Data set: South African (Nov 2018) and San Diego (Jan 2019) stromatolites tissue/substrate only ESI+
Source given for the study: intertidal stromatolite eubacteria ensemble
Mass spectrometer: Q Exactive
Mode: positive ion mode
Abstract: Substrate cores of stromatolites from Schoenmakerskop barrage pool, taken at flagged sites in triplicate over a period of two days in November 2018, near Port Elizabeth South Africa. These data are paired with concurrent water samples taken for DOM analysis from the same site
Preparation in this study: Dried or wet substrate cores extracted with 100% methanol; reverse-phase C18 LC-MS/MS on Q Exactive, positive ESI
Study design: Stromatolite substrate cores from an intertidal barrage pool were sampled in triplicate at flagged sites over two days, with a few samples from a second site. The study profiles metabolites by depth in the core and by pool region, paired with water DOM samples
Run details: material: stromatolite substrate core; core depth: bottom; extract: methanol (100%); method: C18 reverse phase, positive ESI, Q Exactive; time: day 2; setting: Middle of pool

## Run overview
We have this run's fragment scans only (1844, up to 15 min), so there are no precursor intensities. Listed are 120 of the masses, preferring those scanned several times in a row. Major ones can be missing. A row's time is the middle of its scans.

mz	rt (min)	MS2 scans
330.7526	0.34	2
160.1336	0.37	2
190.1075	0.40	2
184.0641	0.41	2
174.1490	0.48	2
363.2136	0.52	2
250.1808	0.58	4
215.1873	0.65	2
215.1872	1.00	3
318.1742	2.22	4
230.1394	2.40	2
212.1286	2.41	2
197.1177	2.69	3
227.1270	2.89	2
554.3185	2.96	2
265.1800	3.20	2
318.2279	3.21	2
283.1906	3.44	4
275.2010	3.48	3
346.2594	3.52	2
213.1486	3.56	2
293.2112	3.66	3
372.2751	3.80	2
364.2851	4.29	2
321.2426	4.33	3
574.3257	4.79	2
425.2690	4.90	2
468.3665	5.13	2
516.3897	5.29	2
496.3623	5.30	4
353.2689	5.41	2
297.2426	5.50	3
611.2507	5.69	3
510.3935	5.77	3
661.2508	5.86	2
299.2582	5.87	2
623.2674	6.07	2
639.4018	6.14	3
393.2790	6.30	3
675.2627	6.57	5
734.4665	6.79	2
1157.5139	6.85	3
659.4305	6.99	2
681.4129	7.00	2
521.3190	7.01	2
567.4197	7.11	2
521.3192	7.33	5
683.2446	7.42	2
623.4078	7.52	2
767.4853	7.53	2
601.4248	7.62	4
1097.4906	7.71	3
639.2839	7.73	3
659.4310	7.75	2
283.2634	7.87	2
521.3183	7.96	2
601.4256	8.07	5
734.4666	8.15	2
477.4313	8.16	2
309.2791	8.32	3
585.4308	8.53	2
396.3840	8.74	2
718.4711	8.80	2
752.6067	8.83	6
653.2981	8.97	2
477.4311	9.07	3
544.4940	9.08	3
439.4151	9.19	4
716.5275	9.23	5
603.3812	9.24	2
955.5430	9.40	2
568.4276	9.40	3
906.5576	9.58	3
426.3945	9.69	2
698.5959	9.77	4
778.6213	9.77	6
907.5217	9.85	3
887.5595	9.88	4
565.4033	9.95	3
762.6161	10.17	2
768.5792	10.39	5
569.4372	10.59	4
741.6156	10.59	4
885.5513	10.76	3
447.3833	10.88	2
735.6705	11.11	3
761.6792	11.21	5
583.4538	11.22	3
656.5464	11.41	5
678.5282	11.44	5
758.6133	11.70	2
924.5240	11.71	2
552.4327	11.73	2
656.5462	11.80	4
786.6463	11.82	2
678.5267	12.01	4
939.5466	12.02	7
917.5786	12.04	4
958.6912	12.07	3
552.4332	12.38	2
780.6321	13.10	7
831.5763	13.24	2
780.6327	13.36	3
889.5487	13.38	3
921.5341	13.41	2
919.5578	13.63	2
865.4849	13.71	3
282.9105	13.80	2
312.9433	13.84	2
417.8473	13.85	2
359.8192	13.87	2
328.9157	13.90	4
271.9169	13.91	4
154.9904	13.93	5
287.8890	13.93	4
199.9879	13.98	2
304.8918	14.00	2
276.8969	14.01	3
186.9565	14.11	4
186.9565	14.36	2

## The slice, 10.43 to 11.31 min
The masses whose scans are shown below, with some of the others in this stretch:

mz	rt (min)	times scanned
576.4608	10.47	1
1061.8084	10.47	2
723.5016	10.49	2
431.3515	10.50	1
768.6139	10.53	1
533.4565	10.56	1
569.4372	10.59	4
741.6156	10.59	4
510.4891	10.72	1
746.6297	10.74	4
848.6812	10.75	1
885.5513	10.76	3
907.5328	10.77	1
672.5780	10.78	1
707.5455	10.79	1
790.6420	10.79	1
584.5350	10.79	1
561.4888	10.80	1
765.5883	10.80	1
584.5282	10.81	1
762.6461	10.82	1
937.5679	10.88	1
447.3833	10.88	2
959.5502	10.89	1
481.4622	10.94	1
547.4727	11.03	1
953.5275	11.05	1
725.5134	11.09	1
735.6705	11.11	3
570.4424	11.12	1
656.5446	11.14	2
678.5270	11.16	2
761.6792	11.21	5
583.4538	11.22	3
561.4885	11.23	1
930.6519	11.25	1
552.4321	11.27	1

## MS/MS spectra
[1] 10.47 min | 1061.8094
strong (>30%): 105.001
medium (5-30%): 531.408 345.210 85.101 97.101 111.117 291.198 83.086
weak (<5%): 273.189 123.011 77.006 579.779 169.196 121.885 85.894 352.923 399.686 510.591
Ion formula probably C60H117O10S2+.
Peak assignments:
- 345.210: C18H33O4S+
- 291.198: C15H31O3S+
- 273.189: C15H29O2S+
- 123.011: C3H7O3S+
- 111.117: C8H15+
- 105.001: C3H5O2S+
- 97.101: C7H13+
- 85.101: C6H13+
- 83.086: C6H11+

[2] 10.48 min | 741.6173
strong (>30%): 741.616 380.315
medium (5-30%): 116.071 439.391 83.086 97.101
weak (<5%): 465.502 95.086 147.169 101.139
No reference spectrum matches. No formula scored well. By mass alone: 116.071 C5H10NO2+, 97.101 C7H13+, 95.086 C7H11+, 83.086 C6H11+.

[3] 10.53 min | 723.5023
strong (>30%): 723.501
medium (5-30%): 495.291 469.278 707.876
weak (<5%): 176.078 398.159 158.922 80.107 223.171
Ion formula probably C39H72NaO10+.
Ranked candidates for C39H72O10 [M+Na]+:
- CCCCCCC=CCCCCCCCC(=O)OCC1OC(OCC(O)COC(=O)CCCCCCCCCCCCC)C(O)C(O)C1O 0.19
- not listed 0.81
Peak assignments:
- 723.501: precursor
- 495.291: C25H44NaO8+

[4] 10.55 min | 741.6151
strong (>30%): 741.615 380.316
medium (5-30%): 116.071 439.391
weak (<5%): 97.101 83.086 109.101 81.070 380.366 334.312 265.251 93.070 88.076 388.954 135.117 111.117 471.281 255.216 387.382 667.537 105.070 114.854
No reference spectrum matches. Ranked ion formulas (unconfirmed): C46H81N2O5+, score 0.19. By mass alone: 116.071 C5H10NO2+, 109.101 C8H13+, 97.101 C7H13+, 83.086 C6H11+, 81.070 C6H9+.

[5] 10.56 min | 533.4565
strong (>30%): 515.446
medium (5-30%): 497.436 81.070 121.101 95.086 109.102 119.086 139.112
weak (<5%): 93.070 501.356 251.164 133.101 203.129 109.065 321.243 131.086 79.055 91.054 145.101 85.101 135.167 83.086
Ion formula probably C34H61O4+. Class: Fatty Acyls.
Peak assignments:
- 515.446: C34H59O3+ loss of H2O
- 497.436: C34H57O2+ loss of 2 H2O
- 251.164: C15H23O3+
- 139.112: C9H15O+
- 133.101: C10H13+
- 121.101: C9H13+
- 119.086: C9H11+
- 109.102: C8H13+
- 95.086: C7H11+
- 93.070: C7H9+
- 81.070: C6H9+

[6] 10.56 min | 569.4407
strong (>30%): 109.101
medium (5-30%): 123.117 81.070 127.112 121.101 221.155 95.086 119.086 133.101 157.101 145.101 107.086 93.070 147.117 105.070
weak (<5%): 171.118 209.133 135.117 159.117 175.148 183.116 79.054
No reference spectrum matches. Ranked ion formulas (unconfirmed): C33H61O7+, score 0.80. Top candidate: [M+H]+ of C33H60O7. If C33H61O7+: fragments: 221.155 C14H21O2+, 209.133 C16H17+, 171.118 C13H15+, 157.101 C12H13+, 147.117 C11H15+, 145.101 C11H13+, 133.101 C10H13+, 127.112 C8H15O+, 123.117 C9H15+, 121.101 C9H13+, 119.086 C9H11+, 109.101 C8H13+, 107.086 C8H11+, 105.070 C8H9+, 95.086 C7H11+, 93.070 C7H9+, 81.070 C6H9+.

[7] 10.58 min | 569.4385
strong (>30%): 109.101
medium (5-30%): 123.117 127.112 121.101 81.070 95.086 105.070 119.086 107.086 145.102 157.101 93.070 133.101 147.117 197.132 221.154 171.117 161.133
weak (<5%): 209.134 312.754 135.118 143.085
C40H57O2+; most likely C40H56O2 as [M+H]+. No structure assigned. Class: Prenol lipids. This scan alone may not settle the call.
Ranked candidates for C40H56O2 [M+H]+:
- Zeaxanthin, CC(C=CC=C(C)C=CC1=C(C)CC(O)CC1(C)C)=CC=CC=C(C)C=CC=C(C)C=CC1=C(C)CC(O)CC1(C)C 0.29
- CC(C=CC=C(C)C=CC1=C(C)CCCC1(C)C)=CC=CC=C(C)C=CC=C(C)C1=CC2C(C)(C)CC(O)CC2(C)O1 0.04
- Cryptocapsin, CC(C=CC=C(C)C=CC(=O)C1(C)CC(O)CC1(C)C)=CC=CC=C(C)C=CC=C(C)C=CC1=C(C)CCCC1(C)C 0.04
- not listed 0.63
Peak assignments:
- 221.154: C14H21O2+
- 209.134: C16H17+
- 197.132: C15H17+
- 171.117: C13H15+
- 161.133: C12H17+
- 157.101: C12H13+
- 147.117: C11H15+
- 145.102: C11H13+
- 133.101: C10H13+
- 127.112: C8H15O+
- 123.117: C9H15+
- 121.101: C9H13+
- 119.086: C9H11+
- 109.101: C8H13+
- 107.086: C8H11+
- 105.070: C8H9+
- 95.086: C7H11+
- 93.070: C7H9+
- 81.070: C6H9+

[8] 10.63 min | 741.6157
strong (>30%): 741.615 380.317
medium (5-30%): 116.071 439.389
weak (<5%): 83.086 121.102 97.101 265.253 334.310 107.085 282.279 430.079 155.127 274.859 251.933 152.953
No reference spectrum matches. Ranked ion formulas (unconfirmed): C46H81N2O5+, score 0.23. By mass alone: 121.102 C9H13+, 116.071 C5H10NO2+, 97.101 C7H13+, 83.086 C6H11+.

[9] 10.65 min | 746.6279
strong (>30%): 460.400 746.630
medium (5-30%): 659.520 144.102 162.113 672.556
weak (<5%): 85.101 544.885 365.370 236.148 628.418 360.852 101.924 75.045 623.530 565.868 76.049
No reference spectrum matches. Ranked ion formulas (unconfirmed): C44H85NNaO6+, score 0.09. By mass alone: 162.113 C7H16NO3+, 144.102 C7H14NO2+.

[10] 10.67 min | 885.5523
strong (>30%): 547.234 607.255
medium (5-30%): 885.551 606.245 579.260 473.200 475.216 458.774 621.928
Tentatively Pheophytin-b, C=Cc1c(C)c2cc3nc(c4c5[nH]c(cc6nc(cc1[nH]2)C(C=O)=C6CC)c(C)c5C(=O)C4C(=O)OC)C(CCC(=O)OCC=C(C)CCCC(C)CCCC(C)CCCC(C)C)C3C or a related isomer (C55H72N4O6, [M+H]+).
Peak assignments:
- 885.551: precursor
- 607.255: C35H35N4O6+
- 606.245: C35H34N4O6+•
- 579.260: C34H35N4O5+
- 547.234: C33H31N4O4+
- 473.200: C35H25N2+

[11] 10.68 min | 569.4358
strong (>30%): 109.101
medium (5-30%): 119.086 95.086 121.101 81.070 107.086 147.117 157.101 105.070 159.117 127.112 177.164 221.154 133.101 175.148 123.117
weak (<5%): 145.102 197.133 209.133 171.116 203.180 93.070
C40H57O2+; most likely C40H56O2 as [M+H]+. No structure assigned.
Peak assignments:
- 221.154: C14H21O2+
- 209.133: C16H17+
- 203.180: C15H23+
- 197.133: C15H17+
- 177.164: C13H21+
- 175.148: C13H19+
- 159.117: C12H15+
- 157.101: C12H13+
- 147.117: C11H15+
- 145.102: C11H13+
- 133.101: C10H13+
- 127.112: C8H15O+
- 123.117: C9H15+
- 121.101: C9H13+
- 119.086: C9H11+
- 109.101: C8H13+
- 107.086: C8H11+
- 105.070: C8H9+
- 95.086: C7H11+
- 81.070: C6H9+

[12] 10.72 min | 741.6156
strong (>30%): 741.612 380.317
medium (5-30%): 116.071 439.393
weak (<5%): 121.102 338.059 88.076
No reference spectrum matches. Ranked ion formulas (unconfirmed): C46H81N2O5+, score 0.11. By mass alone: 121.102 C9H13+, 116.071 C5H10NO2+.

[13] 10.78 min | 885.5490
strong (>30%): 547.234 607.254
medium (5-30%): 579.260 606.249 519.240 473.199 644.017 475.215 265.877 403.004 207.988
Tentatively Pheophytin-b, C=Cc1c(C)c2cc3nc(c4c5[nH]c(cc6nc(cc1[nH]2)C(C=O)=C6CC)c(C)c5C(=O)C4C(=O)OC)C(CCC(=O)OCC=C(C)CCCC(C)CCCC(C)CCCC(C)C)C3C or a related isomer (C55H72N4O6, [M+H]+).
Peak assignments:
- 607.254: C35H35N4O6+
- 606.249: C35H34N4O6+•
- 579.260: C34H35N4O5+
- 547.234: C33H31N4O4+
- 519.240: C32H31N4O3+

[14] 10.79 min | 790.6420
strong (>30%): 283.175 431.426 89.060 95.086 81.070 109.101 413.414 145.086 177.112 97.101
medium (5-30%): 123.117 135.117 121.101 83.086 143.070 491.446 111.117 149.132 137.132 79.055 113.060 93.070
C44H88NO10+; most likely C44H84O10 as [M+NH4]+. No structure assigned.
Peak assignments:
- 431.426: C30H55O+
- 413.414: C30H53+
- 283.175: C12H27O7+
- 149.132: C11H17+
- 145.086: C7H13O3+
- 143.070: C7H11O3+
- 137.132: C10H17+
- 135.117: C10H15+
- 123.117: C9H15+
- 121.101: C9H13+
- 113.060: C6H9O2+
- 111.117: C8H15+
- 109.101: C8H13+
- 97.101: C7H13+
- 95.086: C7H11+
- 93.070: C7H9+
- 83.086: C6H11+
- 81.070: C6H9+
- 79.055: C6H7+

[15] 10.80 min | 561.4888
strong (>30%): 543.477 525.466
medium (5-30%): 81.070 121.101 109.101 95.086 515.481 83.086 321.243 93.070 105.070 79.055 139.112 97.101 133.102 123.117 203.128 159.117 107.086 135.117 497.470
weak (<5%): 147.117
Ion formula C36H65O4+; adduct and structure open.
Peak assignments:
- 543.477: C36H63O3+ loss of H2O
- 525.466: C36H61O2+ loss of 2 H2O
- 515.481: C35H63O2+ loss of CH2O2
- 321.243: C20H33O3+
- 203.128: C10H19O4+
- 159.117: C12H15+
- 147.117: C11H15+
- 139.112: C9H15O+
- 135.117: C10H15+
- 133.102: C10H13+
- 123.117: C9H15+
- 121.101: C9H13+
- 109.101: C8H13+
- 107.086: C8H11+
- 105.070: C8H9+
- 97.101: C7H13+
- 95.086: C7H11+
- 93.070: C7H9+
- 83.086: C6H11+
- 81.070: C6H9+
- 79.055: C6H7+

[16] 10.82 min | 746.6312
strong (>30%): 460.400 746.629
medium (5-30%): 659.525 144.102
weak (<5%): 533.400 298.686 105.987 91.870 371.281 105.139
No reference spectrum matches. Ranked ion formulas (unconfirmed): C46H84NO6+, score 0.63. If C46H84NO6+: fragment formulas: 659.525 C41H71O6+, 460.400 C26H54NO5+.

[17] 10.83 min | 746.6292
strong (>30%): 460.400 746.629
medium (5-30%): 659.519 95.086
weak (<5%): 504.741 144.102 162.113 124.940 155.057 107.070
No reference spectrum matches. Ranked ion formulas (unconfirmed): C46H84NO6+, score 0.68. If C46H84NO6+: fragment formulas: 460.400 C26H54NO5+, 95.086 C7H11+.

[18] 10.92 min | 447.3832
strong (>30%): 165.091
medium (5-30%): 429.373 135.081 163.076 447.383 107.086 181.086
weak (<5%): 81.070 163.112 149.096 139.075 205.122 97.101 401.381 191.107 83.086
Ion formula C29H51O3+; adduct and structure open. Class: Prenol lipids.
Peak assignments:
- 447.383: precursor
- 429.373: C29H49O2+ loss of H2O
- 181.086: C10H13O3+
- 165.091: C10H13O2+
- 163.076: C10H11O2+
- 135.081: C9H11O+
- 107.086: C8H11+
- 81.070: C6H9+

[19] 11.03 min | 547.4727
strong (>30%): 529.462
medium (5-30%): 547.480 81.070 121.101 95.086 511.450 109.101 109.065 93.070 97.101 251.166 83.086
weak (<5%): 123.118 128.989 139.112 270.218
Ion formula C35H63O4+; adduct and structure open. Class: Fatty Acyls.
Peak assignments:
- 529.462: C35H61O3+ loss of H2O
- 511.450: C35H59O2+ loss of 2 H2O
- 251.166: C15H23O3+
- 139.112: C9H15O+
- 123.118: C9H15+
- 121.101: C9H13+
- 109.101: C8H13+
- 109.065: C7H9O+
- 97.101: C7H13+
- 95.086: C7H11+
- 93.070: C7H9+
- 83.086: C6H11+
- 81.070: C6H9+

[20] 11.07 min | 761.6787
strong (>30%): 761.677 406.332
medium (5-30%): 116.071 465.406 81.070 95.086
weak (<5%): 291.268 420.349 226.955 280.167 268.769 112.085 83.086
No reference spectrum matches. No formula scored well. By mass alone: 116.071 C5H10NO2+, 95.086 C7H11+, 81.070 C6H9+.

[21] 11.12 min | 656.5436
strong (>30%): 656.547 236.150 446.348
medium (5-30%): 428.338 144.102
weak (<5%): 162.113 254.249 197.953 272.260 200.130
DGTS 28:0, C38H73NO7, [M+H]+; DGTS or DGTA betaine lipid by its class-specific fragments.
Peak assignments:
- 656.547: precursor
- 446.348: C24H48NO6+
- 428.338: C24H46NO5+
- 236.150: C10H22NO5+
- 144.102: C7H14NO2+

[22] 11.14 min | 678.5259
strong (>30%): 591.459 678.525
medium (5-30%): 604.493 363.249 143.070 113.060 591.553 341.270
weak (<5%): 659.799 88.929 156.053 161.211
Comes out with scan 21, and the two masses fit one molecule, C38H73NO7, as [M+H]+ there and [M+Na]+ here. That would make the ion C38H73NNaO7+.
Peak assignments:
- 678.525: precursor
- 591.459: C34H64NaO6+ loss of C4H9NO
- 341.270: C20H37O4+
- 143.070: C7H11O3+
- 113.060: C6H9O2+

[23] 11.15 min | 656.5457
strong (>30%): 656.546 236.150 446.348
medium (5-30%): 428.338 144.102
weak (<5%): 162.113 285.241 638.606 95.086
Level 3: DGTS 28:0 | C38H73NO7 | [M+H]+.
Peak assignments:
- 656.546: precursor
- 446.348: C24H48NO6+
- 428.338: C24H46NO5+
- 236.150: C10H22NO5+
- 162.113: C7H16NO3+
- 144.102: C7H14NO2+

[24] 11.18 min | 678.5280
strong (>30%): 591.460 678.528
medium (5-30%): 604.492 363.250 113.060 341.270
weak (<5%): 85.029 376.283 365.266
Appears at about the same time as scan 21, and together they fit one molecule, C38H73NO7, as [M+H]+ there and [M+Na]+ here. So this ion is probably C38H73NNaO7+.
Peak assignments:
- 678.528: precursor
- 363.250: C20H36NaO4+
- 341.270: C20H37O4+
- 113.060: C6H9O2+
- 85.029: C4H5O2+

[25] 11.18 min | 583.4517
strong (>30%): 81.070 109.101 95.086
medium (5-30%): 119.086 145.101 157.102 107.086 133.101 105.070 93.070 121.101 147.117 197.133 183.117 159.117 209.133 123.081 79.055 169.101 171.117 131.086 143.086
Best formula C41H58O2 as [M+H]+; not identified further.
Peak assignments:
- 209.133: C16H17+
- 197.133: C15H17+
- 183.117: C14H15+
- 171.117: C13H15+
- 169.101: C13H13+
- 159.117: C12H15+
- 157.102: C12H13+
- 147.117: C11H15+
- 145.101: C11H13+
- 143.086: C11H11+
- 133.101: C10H13+
- 131.086: C10H11+
- 123.081: C8H11O+
- 121.101: C9H13+
- 119.086: C9H11+
- 109.101: C8H13+
- 107.086: C8H11+
- 105.070: C8H9+
- 95.086: C7H11+
- 93.070: C7H9+
- 81.070: C6H9+
- 79.055: C6H7+

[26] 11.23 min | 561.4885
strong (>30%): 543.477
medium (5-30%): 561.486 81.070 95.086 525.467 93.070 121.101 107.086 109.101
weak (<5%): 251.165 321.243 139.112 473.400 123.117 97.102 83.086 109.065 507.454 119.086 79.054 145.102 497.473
Ion formula C36H65O4+; adduct and structure open. Class: Fatty Acyls.
Peak assignments:
- 561.486: precursor
- 543.477: C36H63O3+ loss of H2O
- 525.467: C36H61O2+ loss of 2 H2O
- 251.165: C15H23O3+
- 121.101: C9H13+
- 109.101: C8H13+
- 107.086: C8H11+
- 95.086: C7H11+
- 93.070: C7H9+
- 81.070: C6H9+

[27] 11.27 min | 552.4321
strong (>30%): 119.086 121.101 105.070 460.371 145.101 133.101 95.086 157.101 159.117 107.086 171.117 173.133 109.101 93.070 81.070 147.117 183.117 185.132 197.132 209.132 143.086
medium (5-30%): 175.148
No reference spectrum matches. Ranked ion formulas (unconfirmed): C38H54N3+, score 0.10. By mass alone: 173.133 C13H17+, 171.117 C13H15+, 159.117 C12H15+, 157.101 C12H13+, 147.117 C11H15+, 145.101 C11H13+, 143.086 C11H11+, 133.101 C10H13+, 121.101 C9H13+, 119.086 C9H11+, 109.101 C8H13+, 107.086 C8H11+, 105.070 C8H9+, 95.086 C7H11+, 93.070 C7H9+, 81.070 C6H9+.

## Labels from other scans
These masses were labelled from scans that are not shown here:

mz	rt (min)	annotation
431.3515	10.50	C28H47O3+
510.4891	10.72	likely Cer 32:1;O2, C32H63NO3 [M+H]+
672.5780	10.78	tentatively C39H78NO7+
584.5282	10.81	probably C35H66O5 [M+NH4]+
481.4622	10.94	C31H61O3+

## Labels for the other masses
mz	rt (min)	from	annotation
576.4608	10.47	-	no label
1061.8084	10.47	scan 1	tentatively C60H117O10S2+
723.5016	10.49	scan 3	tentatively C39H72NaO10+
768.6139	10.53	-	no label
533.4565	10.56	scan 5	tentatively C34H61O4+
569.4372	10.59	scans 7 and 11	probably C40H56O2 [M+H]+
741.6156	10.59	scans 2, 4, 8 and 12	no label
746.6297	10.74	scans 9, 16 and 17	no label
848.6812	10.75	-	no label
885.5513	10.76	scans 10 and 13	tentatively Pheophytin-b or an isomer, C55H72N4O6 [M+H]+
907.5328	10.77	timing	probably [M+Na]+ of the molecule that gives 885.5513 (tentatively Pheophytin-b or an isomer)
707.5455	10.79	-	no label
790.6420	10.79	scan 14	probably C44H84O10 [M+NH4]+
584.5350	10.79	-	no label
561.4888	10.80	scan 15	C36H65O4+
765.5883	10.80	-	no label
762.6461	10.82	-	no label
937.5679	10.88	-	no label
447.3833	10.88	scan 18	C29H51O3+
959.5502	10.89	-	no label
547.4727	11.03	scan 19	C35H63O4+
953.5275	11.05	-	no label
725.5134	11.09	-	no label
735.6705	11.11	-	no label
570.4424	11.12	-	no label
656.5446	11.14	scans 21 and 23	DGTS 28:0, C38H73NO7 [M+H]+
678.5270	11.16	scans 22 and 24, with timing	probably [M+Na]+ of the molecule that gives 656.5446 (DGTS 28:0)
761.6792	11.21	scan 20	no label
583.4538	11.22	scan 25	probably C41H58O2 [M+H]+
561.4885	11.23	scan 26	C36H65O4+
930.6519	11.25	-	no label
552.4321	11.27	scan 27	no label

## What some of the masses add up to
- At 10.76 min, 2 masses probably come from one molecule, tentatively Pheophytin-b or an isomer (C55H72N4O6): 885.5513 [M+H]+ and 907.5328 [M+Na]+.
- At 11.14 min, 2 masses probably come from one molecule, DGTS 28:0 (C38H73NO7): 656.5446 [M+H]+ and 678.5270 [M+Na]+.